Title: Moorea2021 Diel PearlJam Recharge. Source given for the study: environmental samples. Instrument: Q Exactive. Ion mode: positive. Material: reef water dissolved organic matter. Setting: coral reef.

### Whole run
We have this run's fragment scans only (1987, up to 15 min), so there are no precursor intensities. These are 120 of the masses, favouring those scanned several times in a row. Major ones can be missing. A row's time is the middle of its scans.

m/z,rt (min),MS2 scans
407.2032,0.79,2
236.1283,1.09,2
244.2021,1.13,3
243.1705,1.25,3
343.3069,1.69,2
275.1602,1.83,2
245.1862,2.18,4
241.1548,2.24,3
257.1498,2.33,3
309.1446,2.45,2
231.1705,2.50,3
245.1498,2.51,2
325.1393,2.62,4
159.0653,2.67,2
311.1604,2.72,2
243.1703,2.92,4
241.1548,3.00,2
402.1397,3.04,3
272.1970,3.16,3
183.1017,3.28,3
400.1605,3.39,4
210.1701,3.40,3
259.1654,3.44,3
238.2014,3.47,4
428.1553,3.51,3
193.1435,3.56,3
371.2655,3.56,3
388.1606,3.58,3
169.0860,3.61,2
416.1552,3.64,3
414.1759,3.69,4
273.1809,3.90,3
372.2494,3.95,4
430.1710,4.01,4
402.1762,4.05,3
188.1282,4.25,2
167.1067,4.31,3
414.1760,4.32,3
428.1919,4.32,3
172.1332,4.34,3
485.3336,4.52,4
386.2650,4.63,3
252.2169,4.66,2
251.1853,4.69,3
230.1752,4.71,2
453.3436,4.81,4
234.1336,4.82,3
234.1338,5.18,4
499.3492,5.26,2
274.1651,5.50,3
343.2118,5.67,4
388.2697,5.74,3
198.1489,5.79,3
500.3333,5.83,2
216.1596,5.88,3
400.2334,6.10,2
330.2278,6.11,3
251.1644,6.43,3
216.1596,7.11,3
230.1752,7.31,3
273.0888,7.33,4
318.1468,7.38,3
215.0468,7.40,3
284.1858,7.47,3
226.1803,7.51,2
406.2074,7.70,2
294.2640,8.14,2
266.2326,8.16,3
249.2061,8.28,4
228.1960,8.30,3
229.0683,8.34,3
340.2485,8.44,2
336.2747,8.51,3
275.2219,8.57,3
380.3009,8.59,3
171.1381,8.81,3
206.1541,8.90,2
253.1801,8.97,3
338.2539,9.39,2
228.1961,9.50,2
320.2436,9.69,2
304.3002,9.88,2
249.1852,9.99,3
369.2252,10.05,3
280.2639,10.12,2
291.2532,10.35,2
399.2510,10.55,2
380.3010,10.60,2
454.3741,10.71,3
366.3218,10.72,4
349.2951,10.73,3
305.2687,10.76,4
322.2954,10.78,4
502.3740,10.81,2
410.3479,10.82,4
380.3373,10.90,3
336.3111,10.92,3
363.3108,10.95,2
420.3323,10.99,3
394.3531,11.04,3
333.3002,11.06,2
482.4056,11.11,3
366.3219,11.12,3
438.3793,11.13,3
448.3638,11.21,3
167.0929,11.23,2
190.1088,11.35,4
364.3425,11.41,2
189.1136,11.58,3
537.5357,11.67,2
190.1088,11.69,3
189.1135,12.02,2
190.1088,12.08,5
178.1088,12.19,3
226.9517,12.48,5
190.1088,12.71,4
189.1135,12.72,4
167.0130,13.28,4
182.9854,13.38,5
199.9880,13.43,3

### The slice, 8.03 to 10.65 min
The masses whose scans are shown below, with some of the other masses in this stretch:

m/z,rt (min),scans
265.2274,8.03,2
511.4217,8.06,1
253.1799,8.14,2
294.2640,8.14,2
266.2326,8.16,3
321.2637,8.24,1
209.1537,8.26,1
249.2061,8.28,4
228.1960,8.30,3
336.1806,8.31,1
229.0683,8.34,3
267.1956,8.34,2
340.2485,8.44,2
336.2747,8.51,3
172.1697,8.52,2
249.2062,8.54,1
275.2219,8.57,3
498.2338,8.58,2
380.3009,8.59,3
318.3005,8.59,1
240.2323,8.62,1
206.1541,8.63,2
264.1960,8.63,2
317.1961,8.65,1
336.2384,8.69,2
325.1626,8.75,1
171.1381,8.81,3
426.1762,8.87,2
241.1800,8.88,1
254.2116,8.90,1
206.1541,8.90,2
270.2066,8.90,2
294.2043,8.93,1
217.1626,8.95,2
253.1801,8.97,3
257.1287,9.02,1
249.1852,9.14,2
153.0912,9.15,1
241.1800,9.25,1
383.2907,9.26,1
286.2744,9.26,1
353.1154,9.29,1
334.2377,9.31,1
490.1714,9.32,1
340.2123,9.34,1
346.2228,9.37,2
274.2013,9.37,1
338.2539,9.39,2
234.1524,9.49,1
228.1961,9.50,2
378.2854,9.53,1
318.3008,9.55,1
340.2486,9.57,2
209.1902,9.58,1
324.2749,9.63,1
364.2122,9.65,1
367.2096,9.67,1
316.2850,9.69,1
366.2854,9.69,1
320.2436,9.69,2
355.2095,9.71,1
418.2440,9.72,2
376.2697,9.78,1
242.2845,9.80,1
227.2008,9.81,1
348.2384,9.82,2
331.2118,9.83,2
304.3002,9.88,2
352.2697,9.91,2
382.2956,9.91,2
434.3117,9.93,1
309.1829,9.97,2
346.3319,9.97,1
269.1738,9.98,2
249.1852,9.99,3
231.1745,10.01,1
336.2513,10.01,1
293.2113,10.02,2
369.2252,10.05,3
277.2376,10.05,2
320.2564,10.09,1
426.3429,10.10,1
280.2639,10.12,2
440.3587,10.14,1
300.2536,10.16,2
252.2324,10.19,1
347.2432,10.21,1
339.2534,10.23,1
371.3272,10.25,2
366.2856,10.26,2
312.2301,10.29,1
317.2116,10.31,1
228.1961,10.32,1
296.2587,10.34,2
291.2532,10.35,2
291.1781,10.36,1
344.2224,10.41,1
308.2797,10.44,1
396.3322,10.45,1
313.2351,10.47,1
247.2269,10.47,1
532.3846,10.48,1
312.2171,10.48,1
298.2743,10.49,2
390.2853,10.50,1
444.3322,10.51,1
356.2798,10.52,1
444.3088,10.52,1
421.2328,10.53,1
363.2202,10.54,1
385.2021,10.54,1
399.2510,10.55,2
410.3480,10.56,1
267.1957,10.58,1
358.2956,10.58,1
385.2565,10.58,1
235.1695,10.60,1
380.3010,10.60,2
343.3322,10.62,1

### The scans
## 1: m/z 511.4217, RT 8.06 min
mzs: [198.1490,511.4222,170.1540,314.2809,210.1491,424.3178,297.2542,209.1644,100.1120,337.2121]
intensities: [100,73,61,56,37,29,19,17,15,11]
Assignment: Likely formula C28H54N4O4 ([M+H]+, ion C28H55N4O4+).
Peak assignments:
100.1120 = C6H14N+
170.1540 = C10H20NO+
198.1490 = C11H20NO2+
209.1644 = C12H21N2O+
210.1491 = C12H20NO2+
297.2542 = C17H33N2O2+
314.2809 = C17H36N3O2+
424.3178 = C23H42N3O4+ loss of C5H13N
511.4222 = C28H55N4O4+ precursor
Candidates for C28H54N4O4 [M+H]+, with the chance of each:
CCCCCNC(=O)CCCCC(=O)NCCCCCCNC(=O)CCCCC(=O)NCCCCC (in silico), p=17%
something else, p=83%

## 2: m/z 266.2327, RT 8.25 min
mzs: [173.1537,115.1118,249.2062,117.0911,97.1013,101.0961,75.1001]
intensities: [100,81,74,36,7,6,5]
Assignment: [M+NH4]+ of C13H28O4, probably Tri(propylene glycol) butyl ether, CCCCOCC(C)OCC(C)OCC(C)O. Class: Organooxygen compounds.
Peak assignments:
97.1013 = C7H13+
101.0961 = C6H13O+
115.1118 = C7H15O+ (*C(C)COCCCC)
117.0911 = C6H13O2+ (*CC(C)OCC(C)O)
173.1537 = C10H21O2+ (*C(C)COC(C)COCCCC)
249.2062 = C13H29O4+ loss of NH3
Candidates for C13H28O4 [M+NH4]+, with the chance of each:
Tri(propylene glycol) butyl ether, CCCCOCC(C)OCC(C)OCC(C)O, p=71%
3-[3-(3-butoxypropoxy)propoxy]propan-1-ol, CCCCOCCCOCCCOCCCO, p=8%
something else, p=21%

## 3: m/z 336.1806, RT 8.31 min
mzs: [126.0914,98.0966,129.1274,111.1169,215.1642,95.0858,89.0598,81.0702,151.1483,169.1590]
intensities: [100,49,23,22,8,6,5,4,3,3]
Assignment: Composition C18H26NO5+; not identified further.
Peak assignments:
95.0858 = C7H11+
111.1169 = C8H15+
129.1274 = C8H17O+
215.1642 = C12H23O3+

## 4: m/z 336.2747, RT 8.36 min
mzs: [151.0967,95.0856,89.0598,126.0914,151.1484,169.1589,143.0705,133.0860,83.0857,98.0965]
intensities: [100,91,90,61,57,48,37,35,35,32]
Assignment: Composition C17H38NO5+; not identified further.
Peak assignments:
83.0857 = C6H11+
95.0856 = C7H11+
143.0705 = C7H11O3+
151.0967 = C6H15O4+
151.1484 = C11H19+
169.1589 = C11H21O+

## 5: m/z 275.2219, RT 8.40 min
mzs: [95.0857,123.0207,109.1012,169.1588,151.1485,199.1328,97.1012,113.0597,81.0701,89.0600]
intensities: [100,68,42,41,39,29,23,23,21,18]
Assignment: Likely formula C15H30O4 ([M+H]+, ion C15H31O4+).
Peak assignments:
81.0701 = C6H9+
95.0857 = C7H11+
97.1012 = C7H13+
109.1012 = C8H13+
113.0597 = C6H9O2+
151.1485 = C11H19+
169.1588 = C11H21O+

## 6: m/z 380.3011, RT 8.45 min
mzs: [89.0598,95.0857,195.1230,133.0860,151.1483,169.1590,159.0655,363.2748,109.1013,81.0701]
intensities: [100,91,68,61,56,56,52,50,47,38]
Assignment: Composition C19H42NO6+; not identified further.
Peak assignments:
81.0701 = C6H9+
89.0598 = C4H9O2+
95.0857 = C7H11+
109.1013 = C8H13+
133.0860 = C6H13O3+
151.1483 = C11H19+
159.0655 = C7H11O4+
169.1590 = C11H21O+
195.1230 = C8H19O5+
363.2748 = C19H39O6+ loss of NH3

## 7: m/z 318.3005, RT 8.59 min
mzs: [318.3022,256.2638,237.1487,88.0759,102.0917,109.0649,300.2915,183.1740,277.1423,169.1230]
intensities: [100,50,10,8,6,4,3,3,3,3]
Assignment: Composition C18H40NO3+; not identified further.
Peak assignments:
109.0649 = C7H9O+
169.1230 = C10H17O2+
256.2638 = C16H34NO+ loss of C2H6O2
318.3022 = C18H40NO3+ precursor

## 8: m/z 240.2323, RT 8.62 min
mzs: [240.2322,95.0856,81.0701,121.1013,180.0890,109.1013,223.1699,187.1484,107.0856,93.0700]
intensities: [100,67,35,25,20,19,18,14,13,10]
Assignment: Composition C15H30NO+; not identified further.
Peak assignments:
81.0701 = C6H9+
93.0700 = C7H9+
95.0856 = C7H11+
107.0856 = C8H11+
109.1013 = C8H13+
121.1013 = C9H13+
240.2322 = C15H30NO+ precursor

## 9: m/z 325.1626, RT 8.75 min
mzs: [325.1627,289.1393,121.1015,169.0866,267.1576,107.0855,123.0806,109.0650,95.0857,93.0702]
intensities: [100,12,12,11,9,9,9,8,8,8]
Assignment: Likely formula C15H26O6 ([M+Na]+, ion C15H26NaO6+). This ion alone may not settle the call.
Peak assignments:
93.0702 = C7H9+
95.0857 = C7H11+
107.0855 = C8H11+
109.0650 = C7H9O+
121.1015 = C9H13+
123.0806 = C8H11O+
169.0866 = C9H13O3+
267.1576 = C13H24NaO4+ loss of C2H2O2
325.1627 = C15H26NaO6+ precursor

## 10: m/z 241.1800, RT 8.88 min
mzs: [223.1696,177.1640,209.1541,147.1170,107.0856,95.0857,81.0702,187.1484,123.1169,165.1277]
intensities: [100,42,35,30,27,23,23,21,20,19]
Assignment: Likely formula C14H24O3 ([M+H]+, ion C14H25O3+).
Peak assignments:
81.0702 = C6H9+
95.0857 = C7H11+
107.0856 = C8H11+
123.1169 = C9H15+
147.1170 = C11H15+
165.1277 = C11H17O+ loss of C3H8O2
177.1640 = C13H21+ loss of CH2O2 + H2O
187.1484 = C14H19+ loss of 3 H2O
209.1541 = C13H21O2+ loss of CH4O
223.1696 = C14H23O2+ loss of H2O

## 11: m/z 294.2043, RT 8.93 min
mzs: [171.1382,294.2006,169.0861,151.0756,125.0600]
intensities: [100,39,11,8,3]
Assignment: Likely formula C15H29NO3 ([M+Na]+, ion C15H29NNaO3+). This ion alone may not settle the call.
Peak assignments:
151.0756 = C9H11O2+
169.0861 = C9H13O3+
171.1382 = C10H19O2+

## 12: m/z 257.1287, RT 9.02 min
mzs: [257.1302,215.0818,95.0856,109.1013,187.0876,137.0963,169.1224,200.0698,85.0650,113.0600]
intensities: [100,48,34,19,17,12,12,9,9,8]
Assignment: Composition C15H17N2O2+; not identified further.
Peak assignments:
85.0650 = C5H9O+
95.0856 = C7H11+
109.1013 = C8H13+
113.0600 = C6H9O2+
137.0963 = C9H13O+
187.0876 = C11H11N2O+ loss of C4H6O
215.0818 = C12H11N2O2+ loss of C3H6
257.1302 = C15H17N2O2+ precursor

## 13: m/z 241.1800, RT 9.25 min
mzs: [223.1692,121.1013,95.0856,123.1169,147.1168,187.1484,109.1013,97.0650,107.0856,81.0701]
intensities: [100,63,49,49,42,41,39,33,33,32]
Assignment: Likely formula C14H24O3 ([M+H]+, ion C14H25O3+).
Peak assignments:
81.0701 = C6H9+
95.0856 = C7H11+
97.0650 = C6H9O+
107.0856 = C8H11+
109.1013 = C8H13+
121.1013 = C9H13+
123.1169 = C9H15+
147.1168 = C11H15+
187.1484 = C14H19+ loss of 3 H2O
223.1692 = C14H23O2+ loss of H2O

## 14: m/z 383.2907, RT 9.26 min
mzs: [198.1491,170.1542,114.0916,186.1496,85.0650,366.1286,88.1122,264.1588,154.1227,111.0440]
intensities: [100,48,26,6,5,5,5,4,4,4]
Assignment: Likely formula C21H38N2O4 ([M+H]+, ion C21H39N2O4+).
Peak assignments:
85.0650 = C5H9O+
88.1122 = C5H14N+
114.0916 = C6H12NO+
170.1542 = C10H20NO+
186.1496 = C10H20NO2+
198.1491 = C11H20NO2+

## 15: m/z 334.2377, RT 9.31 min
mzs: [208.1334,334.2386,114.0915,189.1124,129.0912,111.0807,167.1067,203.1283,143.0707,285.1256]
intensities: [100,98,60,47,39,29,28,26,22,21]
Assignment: Composition C20H32NO3+; not identified further.
Peak assignments:
111.0807 = C7H11O+
114.0915 = C6H12NO+
129.0912 = C7H13O2+
143.0707 = C7H11O3+
167.1067 = C10H15O2+
208.1334 = C12H18NO2+
334.2386 = C20H32NO3+ precursor

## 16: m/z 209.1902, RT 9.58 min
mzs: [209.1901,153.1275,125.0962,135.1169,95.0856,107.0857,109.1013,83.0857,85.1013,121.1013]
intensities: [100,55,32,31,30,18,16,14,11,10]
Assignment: Composition C14H25O+; not identified further.
Peak assignments:
83.0857 = C6H11+
85.1013 = C6H13+
95.0856 = C7H11+
107.0857 = C8H11+
109.1013 = C8H13+
121.1013 = C9H13+ loss of C5H12O
125.0962 = C8H13O+ loss of C6H12
135.1169 = C10H15+ loss of C4H10O
153.1275 = C10H17O+ loss of C4H8
209.1901 = C14H25O+ precursor

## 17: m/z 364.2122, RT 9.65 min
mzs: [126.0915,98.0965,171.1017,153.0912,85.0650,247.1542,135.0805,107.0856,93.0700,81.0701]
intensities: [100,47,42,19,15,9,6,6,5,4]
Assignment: Composition C20H30NO5+; not identified further.
Peak assignments:
81.0701 = C6H9+
85.0650 = C5H9O+
93.0700 = C7H9+
107.0856 = C8H11+
135.0805 = C9H11O+
153.0912 = C9H13O2+
171.1017 = C9H15O3+
247.1542 = C12H23O5+

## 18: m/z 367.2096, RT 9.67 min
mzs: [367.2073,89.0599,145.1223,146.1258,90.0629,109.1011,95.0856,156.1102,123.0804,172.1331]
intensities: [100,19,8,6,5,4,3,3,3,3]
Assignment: By mass alone: 172.1331 C9H18NO2+, 145.1223 C8H17O2+, 123.0804 C8H11O+, 109.1011 C8H13+, 95.0856 C7H11+, 89.0599 C4H9O2+. Often a marker: 89.0599 (polyethylene glycol unit); isomers are possible.

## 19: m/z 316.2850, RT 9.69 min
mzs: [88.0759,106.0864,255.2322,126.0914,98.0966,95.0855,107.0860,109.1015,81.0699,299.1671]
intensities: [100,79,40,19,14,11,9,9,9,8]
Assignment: Likely formula C18H37NO3 ([M+H]+, ion C18H38NO3+).
Peak assignments:
81.0699 = C6H9+
88.0759 = C4H10NO+
95.0855 = C7H11+
98.0966 = C6H12N+
106.0864 = C4H12NO2+
107.0860 = C8H11+
109.1015 = C8H13+
126.0914 = C7H12NO+
255.2322 = C16H31O2+ loss of C2H7NO
Candidates, with the chance of each:
N,N-bis(2-hydroxyethyl)tetradecanamide, CCCCCCCCCCCCCC(=O)N(CCO)CCO as [M+H]+, p=42%
CCCCCCCCCCCCCC(=O)OCC=CCO as [M+NH4]+ (in silico), p=3%
something else, p=55%

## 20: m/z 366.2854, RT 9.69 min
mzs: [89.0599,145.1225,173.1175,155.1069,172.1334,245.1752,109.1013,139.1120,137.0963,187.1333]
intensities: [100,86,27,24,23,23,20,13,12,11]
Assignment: Composition C18H40NO6+; not identified further.
Peak assignments:
89.0599 = C4H9O2+
109.1013 = C8H13+
137.0963 = C9H13O+
139.1120 = C9H15O+
145.1225 = C8H17O2+
155.1069 = C9H15O2+
172.1334 = C9H18NO2+
173.1175 = C9H17O3+
187.1333 = C10H19O3+

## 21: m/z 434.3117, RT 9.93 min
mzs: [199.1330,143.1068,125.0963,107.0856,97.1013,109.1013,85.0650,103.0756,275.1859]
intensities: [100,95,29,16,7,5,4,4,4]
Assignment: Composition C22H44NO7+; not identified further.
Peak assignments:
97.1013 = C7H13+
107.0856 = C8H11+
109.1013 = C8H13+
125.0963 = C8H13O+
143.1068 = C8H15O2+
199.1330 = C11H19O3+

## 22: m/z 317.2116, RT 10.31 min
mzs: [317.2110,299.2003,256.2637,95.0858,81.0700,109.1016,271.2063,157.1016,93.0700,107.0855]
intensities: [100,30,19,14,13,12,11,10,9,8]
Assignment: Composition C20H29O3+; not identified further.
Peak assignments:
81.0700 = C6H9+
93.0700 = C7H9+
95.0858 = C7H11+
107.0855 = C8H11+
109.1016 = C8H13+
157.1016 = C12H13+
271.2063 = C19H27O+ loss of CH2O2
299.2003 = C20H27O2+ loss of H2O
317.2110 = C20H29O3+ precursor

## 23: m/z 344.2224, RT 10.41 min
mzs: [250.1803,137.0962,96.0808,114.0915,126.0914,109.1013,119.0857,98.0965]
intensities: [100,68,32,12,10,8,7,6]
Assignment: Composition C21H30NO3+; not identified further.
Peak assignments:
96.0808 = C6H10N+
98.0965 = C6H12N+
109.1013 = C8H13+
114.0915 = C6H12NO+
119.0857 = C9H11+
126.0914 = C7H12NO+
137.0962 = C9H13O+
250.1803 = C15H24NO2+ loss of C6H6O

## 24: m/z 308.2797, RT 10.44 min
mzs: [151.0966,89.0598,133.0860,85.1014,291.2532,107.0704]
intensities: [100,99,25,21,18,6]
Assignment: [M+NH4]+ of C16H34O4; a weak lead is 2-[2-(2-decoxyethoxy)ethoxy]ethanol, CCCCCCCCCCOCCOCCOCCO or something close to it.
Peak assignments:
85.1014 = C6H13+
107.0704 = C4H11O3+
151.0966 = C6H15O4+
291.2532 = C16H35O4+ loss of NH3

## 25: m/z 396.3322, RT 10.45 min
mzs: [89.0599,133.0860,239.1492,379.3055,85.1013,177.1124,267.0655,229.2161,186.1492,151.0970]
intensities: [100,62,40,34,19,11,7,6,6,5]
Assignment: Likely formula C20H42O6 ([M+NH4]+, ion C20H46NO6+). Class: Organooxygen compounds.
Peak assignments:
85.1013 = C6H13+
89.0599 = C4H9O2+
133.0860 = C6H13O3+
151.0970 = C6H15O4+
177.1124 = C8H17O4+
186.1492 = C10H20NO2+
239.1492 = C10H23O6+
379.3055 = C20H43O6+ loss of NH3
Candidates for C20H42O6 [M+NH4]+, with the chance of each:
2-[2-[2-[2-(2-decoxyethoxy)ethoxy]ethoxy]ethoxy]ethanol, CCCCCCCCCCOCCOCCOCCOCCOCCO, p=52%
CCCCC(C)CCCCOCCOCCOCCOCCOCCO, p=6%
CCCCCCC(C)CCOCCOCCOCCOCCOCCO, p=5%
CC(C)CCCCCCCOCCOCCOCCOCCOCCO, p=4%
CCCCCC(C)CCCOCCOCCOCCOCCOCCO, p=4%
something else, p=29%

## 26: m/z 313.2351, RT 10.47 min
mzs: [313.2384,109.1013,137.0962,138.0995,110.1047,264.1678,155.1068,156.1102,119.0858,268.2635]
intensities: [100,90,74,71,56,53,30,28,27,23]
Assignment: Appears at about the same time as scan 24, and the two masses fit one molecule, C16H34O4, as [M+NH4]+ there and [M+Na]+ here. Going by this scan only: By mass alone: 109.1013 C8H13+.

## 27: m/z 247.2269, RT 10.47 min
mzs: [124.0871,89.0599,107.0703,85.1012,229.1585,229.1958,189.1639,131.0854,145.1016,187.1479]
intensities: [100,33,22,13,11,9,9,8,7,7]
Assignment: Likely formula C14H30O3 ([M+H]+, ion C14H31O3+).

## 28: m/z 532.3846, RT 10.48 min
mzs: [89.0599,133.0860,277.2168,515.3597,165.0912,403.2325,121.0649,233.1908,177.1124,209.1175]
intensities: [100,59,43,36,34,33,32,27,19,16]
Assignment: [M+NH4]+ of C28H50O8, probably CC(C)(C)CC(C)(C)c1ccc(OCCOCCOCCOCCOCCOCCOCCO)cc1.
Peak assignments:
121.0649 = C8H9O+
165.0912 = C10H13O2+
209.1175 = C12H17O3+
233.1908 = C16H25O+ (*CCOc1ccc(C(C)(C)CC(C)(C)C)cc1)
277.2168 = C18H29O2+ (*CCOCCOc1ccc(C(C)(C)CC(C)(C)C)cc1)
403.2325 = C20H35O8+ (*c1ccc(OCCOCCOCCOCCOCCOCCOCCO)cc1)
515.3597 = C28H51O8+ loss of NH3
Candidates for C28H50O8 [M+NH4]+, with the chance of each:
CC(C)(C)CC(C)(C)c1ccc(OCCOCCOCCOCCOCCOCCOCCO)cc1, p=76%
something else, p=24%

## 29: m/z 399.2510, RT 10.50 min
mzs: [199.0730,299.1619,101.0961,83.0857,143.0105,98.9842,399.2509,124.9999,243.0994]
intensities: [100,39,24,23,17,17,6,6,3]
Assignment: Level 2: Tri(butoxyethyl)phosphate | C18H39O7P | [M+H]+ | C(C)CCOCCOP(=O)(OCCOCCCC)OCCOCCCC.
Peak assignments:
83.0857 = C6H11+
98.9842 = H4O4P+
101.0961 = C6H13O+ (*CCOCCCC)
124.9999 = C2H6O4P+
143.0105 = C2H8O5P+
199.0730 = C6H16O5P+
243.0994 = C8H20O6P+
299.1619 = C12H28O6P+ (*OP(=O)(OCCOCCCC)OCCOCCCC)
399.2509 = C18H40O7P+ precursor

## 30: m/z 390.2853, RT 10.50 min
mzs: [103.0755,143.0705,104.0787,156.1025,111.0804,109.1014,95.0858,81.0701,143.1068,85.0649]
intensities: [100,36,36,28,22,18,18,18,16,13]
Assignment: Best ion formula, uncertain: C20H40NO6+.
Peak assignments:
81.0701 = C6H9+
85.0649 = C5H9O+
95.0858 = C7H11+
103.0755 = C5H11O2+
109.1014 = C8H13+
111.0804 = C7H11O+
143.0705 = C7H11O3+
143.1068 = C8H15O2+
156.1025 = C8H14NO2+

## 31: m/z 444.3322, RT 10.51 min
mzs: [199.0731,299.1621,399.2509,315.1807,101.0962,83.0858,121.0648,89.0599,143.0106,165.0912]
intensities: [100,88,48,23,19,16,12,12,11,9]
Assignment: Likely formula C24H42O6 ([M+NH4]+, ion C24H46NO6+). Much of the strong signal is not assigned to this ion.

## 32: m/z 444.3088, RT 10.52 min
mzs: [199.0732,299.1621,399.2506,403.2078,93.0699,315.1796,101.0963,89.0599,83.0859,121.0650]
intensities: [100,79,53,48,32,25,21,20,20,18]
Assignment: Likely formula C20H43O7P ([M+NH4]+, ion C20H47NO7P+). This scan alone may not settle the call.
Peak assignments:
83.0859 = C6H11+
89.0599 = C4H9O2+
93.0699 = C7H9+
101.0963 = C6H13O+
121.0650 = C8H9O+
199.0732 = C6H16O5P+
299.1621 = C12H28O6P+
399.2506 = C18H40O7P+ loss of C2H7N

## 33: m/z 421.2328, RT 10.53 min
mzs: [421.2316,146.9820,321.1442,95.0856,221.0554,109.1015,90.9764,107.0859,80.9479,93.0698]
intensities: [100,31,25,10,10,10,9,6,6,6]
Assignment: Appears at about the same time as scan 29, and the two masses fit one molecule, C18H39O7P, as [M+H]+ there and [M+Na]+ here. [M+Na]+ of C18H39O7P, probably Tri(butoxyethyl)phosphate, CCCCOCCOP(=O)(OCCOCCCC)OCCOCCCC. Class: Organic phosphoric acids and derivatives.
Peak assignments:
93.0698 = C7H9+
95.0856 = C7H11+
107.0859 = C8H11+
109.1015 = C8H13+
146.9820 = C2H5NaO4P+
221.0554 = C6H15NaO5P+
321.1442 = C12H27NaO6P+
421.2316 = C18H39NaO7P+ precursor
Candidates for C18H39O7P [M+Na]+, with the chance of each:
Tri(butoxyethyl)phosphate, CCCCOCCOP(=O)(OCCOCCCC)OCCOCCCC, p=78%
tris[2-(2-methylpropoxy)ethyl] phosphate, CC(C)COCCOP(=O)(OCCOCC(C)C)OCCOCC(C)C, p=7%
something else, p=15%

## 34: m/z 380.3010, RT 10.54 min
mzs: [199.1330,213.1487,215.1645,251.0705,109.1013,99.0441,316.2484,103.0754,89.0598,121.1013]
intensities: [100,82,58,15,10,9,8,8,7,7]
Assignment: Likely formula C19H38O6 ([M+NH4]+, ion C19H42NO6+). Much of the strong signal is not assigned to this ion.

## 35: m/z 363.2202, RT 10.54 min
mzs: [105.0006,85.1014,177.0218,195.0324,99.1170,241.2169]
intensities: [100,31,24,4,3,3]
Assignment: Likely formula C18H34O5S ([M+H]+, ion C18H35O5S+).
Peak assignments:
85.1014 = C6H13+
105.0006 = C3H5O2S+
177.0218 = C6H9O4S+
195.0324 = C6H11O5S+
Candidates for C18H34O5S [M+H]+, with the chance of each:
CCCCCCCCCCCCOC(=O)CCS(=O)CCC(=O)O (in silico), p=12%
something else, p=88%

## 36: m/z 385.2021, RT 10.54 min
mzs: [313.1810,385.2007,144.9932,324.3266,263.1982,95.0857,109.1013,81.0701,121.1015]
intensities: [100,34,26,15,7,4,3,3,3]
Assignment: Appears at about the same time as scan 35, and the two masses fit one molecule, C18H34O5S, as [M+H]+ there and [M+Na]+ here. That would make the ion C18H34NaO5S+.
Peak assignments:
95.0857 = C7H11+
144.9932 = C3H6NaO3S+
263.1982 = C15H28NaO2+
313.1810 = C15H30NaO3S+ loss of C3H4O2
385.2007 = C18H34NaO5S+ precursor
Candidates for C18H34O5S [M+Na]+, with the chance of each:
CCCCCCCCCCCCOC(=O)CCS(=O)CCC(=O)O (in silico), p=13%
something else, p=87%

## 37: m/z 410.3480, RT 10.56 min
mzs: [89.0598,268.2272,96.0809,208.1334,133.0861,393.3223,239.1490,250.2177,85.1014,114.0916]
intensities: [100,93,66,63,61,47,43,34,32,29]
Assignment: Composition C21H48NO6+; not identified further. Class: Organooxygen compounds.
Peak assignments:
85.1014 = C6H13+
239.1490 = C10H23O6+
393.3223 = C21H45O6+ loss of NH3

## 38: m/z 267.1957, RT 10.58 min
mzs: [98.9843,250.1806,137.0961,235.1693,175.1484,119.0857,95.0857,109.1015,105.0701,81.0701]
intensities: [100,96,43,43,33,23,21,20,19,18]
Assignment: Composition C16H27O3+; not identified further.
Peak assignments:
81.0701 = C6H9+
95.0857 = C7H11+
105.0701 = C8H9+
109.1015 = C8H13+
119.0857 = C9H11+
137.0961 = C9H13O+
175.1484 = C13H19+ loss of C3H8O3
235.1693 = C15H23O2+ loss of CH4O
Candidates for C16H26O3 [M+H]+, with the chance of each:
COC(=O)C=C(C)CCC=C(C)CCC1OC1(C)C, p=31%
COC1C(=O)CCC(C=O)C1C(C)=CCCC(C)C, p=8%
COC(=O)C=C(C)CC(O)C=C(C)CCC=C(C)C, p=8%
something else, p=53%

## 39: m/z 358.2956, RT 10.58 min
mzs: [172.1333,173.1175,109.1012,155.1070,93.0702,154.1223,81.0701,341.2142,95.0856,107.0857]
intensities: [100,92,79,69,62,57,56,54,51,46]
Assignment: Best ion formula, uncertain: C20H40NO4+.
Peak assignments:
81.0701 = C6H9+
93.0702 = C7H9+
95.0856 = C7H11+
107.0857 = C8H11+
109.1012 = C8H13+
154.1223 = C9H16NO+
155.1070 = C9H15O2+
172.1333 = C9H18NO2+
173.1175 = C9H17O3+

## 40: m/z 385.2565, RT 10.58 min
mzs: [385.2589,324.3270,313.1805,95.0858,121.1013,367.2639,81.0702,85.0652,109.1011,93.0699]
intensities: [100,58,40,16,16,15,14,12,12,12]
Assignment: Comes out with scan 34, and the two masses fit one molecule, C19H38O6, as [M+NH4]+ there and [M+Na]+ here. Without that clue: By mass alone: 121.1013 C9H13+, 109.1011 C8H13+, 95.0858 C7H11+, 93.0699 C7H9+, 85.0652 C5H9O+, 81.0702 C6H9+.

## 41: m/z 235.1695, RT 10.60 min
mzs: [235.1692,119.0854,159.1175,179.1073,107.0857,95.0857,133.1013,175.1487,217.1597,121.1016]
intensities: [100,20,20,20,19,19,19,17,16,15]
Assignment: Composition C15H23O2+; not identified further.
Peak assignments:
95.0857 = C7H11+
107.0857 = C8H11+
119.0854 = C9H11+
121.1016 = C9H13+
133.1013 = C10H13+
159.1175 = C12H15+ loss of C3H8O2
175.1487 = C13H19+ loss of C2H4O2
179.1073 = C11H15O2+ loss of C4H8
217.1597 = C15H21O+ loss of H2O
235.1692 = C15H23O2+ precursor

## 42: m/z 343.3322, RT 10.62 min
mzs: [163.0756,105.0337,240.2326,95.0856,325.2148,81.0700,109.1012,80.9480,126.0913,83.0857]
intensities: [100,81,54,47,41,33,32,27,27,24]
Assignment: Ranked ion formulas (unconfirmed): C20H43N2O2+, score 0.55. The first would be C20H42N2O2 as [M+H]+. Assuming C20H43N2O2+: peaks explained: 240.2326 C15H30NO+, 126.0913 C7H12NO+, 109.1012 C8H13+, 95.0856 C7H11+, 83.0857 C6H11+, 81.0700 C6H9+.

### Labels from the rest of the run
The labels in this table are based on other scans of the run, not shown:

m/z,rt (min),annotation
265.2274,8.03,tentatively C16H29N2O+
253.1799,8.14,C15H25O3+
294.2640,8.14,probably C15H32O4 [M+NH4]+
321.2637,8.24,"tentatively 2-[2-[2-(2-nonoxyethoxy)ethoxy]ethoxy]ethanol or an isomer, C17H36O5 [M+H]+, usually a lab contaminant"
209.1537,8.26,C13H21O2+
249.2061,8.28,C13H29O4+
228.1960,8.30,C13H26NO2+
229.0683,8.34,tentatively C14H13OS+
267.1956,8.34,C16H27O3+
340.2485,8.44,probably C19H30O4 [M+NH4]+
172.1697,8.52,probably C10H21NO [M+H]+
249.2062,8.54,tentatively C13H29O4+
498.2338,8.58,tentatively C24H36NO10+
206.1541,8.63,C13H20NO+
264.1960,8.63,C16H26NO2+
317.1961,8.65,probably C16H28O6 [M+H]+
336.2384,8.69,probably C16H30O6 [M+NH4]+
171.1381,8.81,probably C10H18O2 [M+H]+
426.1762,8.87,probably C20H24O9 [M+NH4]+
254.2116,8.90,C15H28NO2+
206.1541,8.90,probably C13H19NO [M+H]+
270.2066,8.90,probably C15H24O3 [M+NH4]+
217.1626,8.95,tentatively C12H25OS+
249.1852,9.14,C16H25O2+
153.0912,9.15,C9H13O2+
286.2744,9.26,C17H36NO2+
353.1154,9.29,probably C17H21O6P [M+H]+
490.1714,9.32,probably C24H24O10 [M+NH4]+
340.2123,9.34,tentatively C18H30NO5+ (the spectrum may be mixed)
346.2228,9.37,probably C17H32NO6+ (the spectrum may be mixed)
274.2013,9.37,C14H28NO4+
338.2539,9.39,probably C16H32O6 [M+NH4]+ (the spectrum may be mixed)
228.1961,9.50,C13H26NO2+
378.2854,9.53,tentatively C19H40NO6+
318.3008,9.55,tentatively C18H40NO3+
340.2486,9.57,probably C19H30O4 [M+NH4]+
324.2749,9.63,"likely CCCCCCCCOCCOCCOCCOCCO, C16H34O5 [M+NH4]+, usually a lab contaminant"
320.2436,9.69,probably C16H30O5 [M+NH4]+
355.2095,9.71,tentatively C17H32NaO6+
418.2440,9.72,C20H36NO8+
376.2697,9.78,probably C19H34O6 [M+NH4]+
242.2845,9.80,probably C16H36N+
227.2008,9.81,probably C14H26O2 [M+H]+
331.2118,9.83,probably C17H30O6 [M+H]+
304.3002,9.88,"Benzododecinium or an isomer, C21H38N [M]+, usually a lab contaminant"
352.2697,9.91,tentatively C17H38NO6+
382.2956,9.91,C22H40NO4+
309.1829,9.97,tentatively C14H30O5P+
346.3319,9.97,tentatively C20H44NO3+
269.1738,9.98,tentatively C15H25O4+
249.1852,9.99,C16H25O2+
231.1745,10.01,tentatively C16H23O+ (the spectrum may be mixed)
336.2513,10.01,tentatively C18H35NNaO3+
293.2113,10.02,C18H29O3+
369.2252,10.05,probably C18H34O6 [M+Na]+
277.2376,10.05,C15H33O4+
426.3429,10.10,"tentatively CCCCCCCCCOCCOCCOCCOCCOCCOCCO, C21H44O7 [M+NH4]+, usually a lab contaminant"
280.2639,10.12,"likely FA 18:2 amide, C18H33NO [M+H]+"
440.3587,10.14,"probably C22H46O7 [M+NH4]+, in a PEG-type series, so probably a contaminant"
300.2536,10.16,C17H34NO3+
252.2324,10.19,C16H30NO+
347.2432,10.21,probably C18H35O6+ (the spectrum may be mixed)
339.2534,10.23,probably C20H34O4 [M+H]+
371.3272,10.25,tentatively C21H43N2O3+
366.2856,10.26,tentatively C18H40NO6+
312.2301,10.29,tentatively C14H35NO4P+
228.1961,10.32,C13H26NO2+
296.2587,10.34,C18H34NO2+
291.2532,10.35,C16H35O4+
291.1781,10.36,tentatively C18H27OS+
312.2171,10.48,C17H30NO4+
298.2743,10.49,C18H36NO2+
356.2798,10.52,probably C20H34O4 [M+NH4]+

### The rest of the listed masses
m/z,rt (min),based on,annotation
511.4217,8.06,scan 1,probably C28H54N4O4 [M+H]+
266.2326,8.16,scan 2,"likely Tri(propylene glycol) butyl ether, C13H28O4 [M+NH4]+, usually a lab contaminant"
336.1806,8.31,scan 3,C18H26NO5+
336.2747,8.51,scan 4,C17H38NO5+
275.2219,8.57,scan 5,probably C15H30O4 [M+H]+
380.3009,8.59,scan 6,C19H42NO6+
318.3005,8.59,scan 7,C18H40NO3+
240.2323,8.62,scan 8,C15H30NO+
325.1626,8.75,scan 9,probably C15H26O6 [M+Na]+
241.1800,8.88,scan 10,probably C14H24O3 [M+H]+
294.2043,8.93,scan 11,probably C15H29NO3 [M+Na]+
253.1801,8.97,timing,probably [M+H]+ of the molecule that gives 270.2066 (C15H24O3)
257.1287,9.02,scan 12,C15H17N2O2+
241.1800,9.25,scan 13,probably C14H24O3 [M+H]+
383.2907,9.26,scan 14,probably C21H38N2O4 [M+H]+
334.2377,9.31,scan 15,C20H32NO3+
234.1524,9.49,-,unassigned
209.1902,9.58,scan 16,C14H25O+
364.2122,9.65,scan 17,C20H30NO5+
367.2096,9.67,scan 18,unassigned
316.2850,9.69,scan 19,probably C18H37NO3 [M+H]+
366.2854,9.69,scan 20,C18H40NO6+
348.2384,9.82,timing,probably [M+NH4]+ of the molecule that gives 331.2118 (C17H30O6)
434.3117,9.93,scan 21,C22H44NO7+
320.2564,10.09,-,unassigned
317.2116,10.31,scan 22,C20H29O3+
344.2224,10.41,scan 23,C21H30NO3+
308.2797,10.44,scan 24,"tentatively 2-[2-(2-decoxyethoxy)ethoxy]ethanol or an isomer, C16H34O4 [M+NH4]+, usually a lab contaminant"
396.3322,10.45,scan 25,"probably C20H42O6 [M+NH4]+, in a PEG-type series, so probably a contaminant"
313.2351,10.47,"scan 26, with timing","probably [M+Na]+ of the molecule that gives 308.2797 (tentatively 2-[2-(2-decoxyethoxy)ethoxy]ethanol or an isomer), usually a lab contaminant"
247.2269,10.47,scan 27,probably C14H30O3 [M+H]+
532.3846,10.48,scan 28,"likely CC(C)(C)CC(C)(C)c1ccc(OCCOCCOCCOCCOCCOCCOCCO)cc1, C28H50O8 [M+NH4]+, usually a lab contaminant"
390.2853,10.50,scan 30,tentatively C20H40NO6+
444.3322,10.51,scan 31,probably C24H42O6 [M+NH4]+ (the spectrum may be mixed)
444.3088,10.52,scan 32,probably C20H43O7P [M+NH4]+
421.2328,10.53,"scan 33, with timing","probably [M+Na]+ of the molecule that gives 399.2510 (putatively Tri(butoxyethyl)phosphate), usually a lab contaminant"
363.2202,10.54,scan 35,probably C18H34O5S [M+H]+
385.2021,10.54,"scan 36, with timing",probably [M+Na]+ of the molecule that gives 363.2202 (C18H34O5S)
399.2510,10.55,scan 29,"putatively Tri(butoxyethyl)phosphate, C18H39O7P [M+H]+, usually a lab contaminant"
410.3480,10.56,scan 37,"C21H48NO6+, in a PEG-type series, so probably a contaminant"
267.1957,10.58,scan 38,C16H27O3+
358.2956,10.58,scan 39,tentatively C20H40NO4+
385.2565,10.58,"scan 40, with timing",probably [M+Na]+ of the molecule that gives 380.3010 (C19H38O6)
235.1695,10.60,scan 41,C15H23O2+
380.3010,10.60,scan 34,probably C19H38O6 [M+NH4]+ (the spectrum may be mixed)
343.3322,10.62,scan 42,unassigned

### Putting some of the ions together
- At 8.90 min, 2 masses probably come from one molecule, C15H24O3: 270.2066 [M+NH4]+ and 253.1801 [M+H]+.
- At 9.83 min, 2 masses probably come from one molecule, C17H30O6: 331.2118 [M+H]+ and 348.2384 [M+NH4]+.
- At 10.44 min, 2 masses probably come from one molecule, tentatively 2-[2-(2-decoxyethoxy)ethoxy]ethanol or an isomer (C16H34O4), usually a lab contaminant: 308.2797 [M+NH4]+ and 313.2351 [M+Na]+.
- At 10.54 min, 2 masses probably come from one molecule, C18H34O5S: 363.2202 [M+H]+ and 385.2021 [M+Na]+.
- At 10.55 min, 2 masses probably come from one molecule, putatively Tri(butoxyethyl)phosphate (C18H39O7P), usually a lab contaminant: 399.2510 [M+H]+ and 421.2328 [M+Na]+.
- At 10.60 min, 2 masses probably come from one molecule, C19H38O6: 380.3010 [M+NH4]+ and 385.2565 [M+Na]+.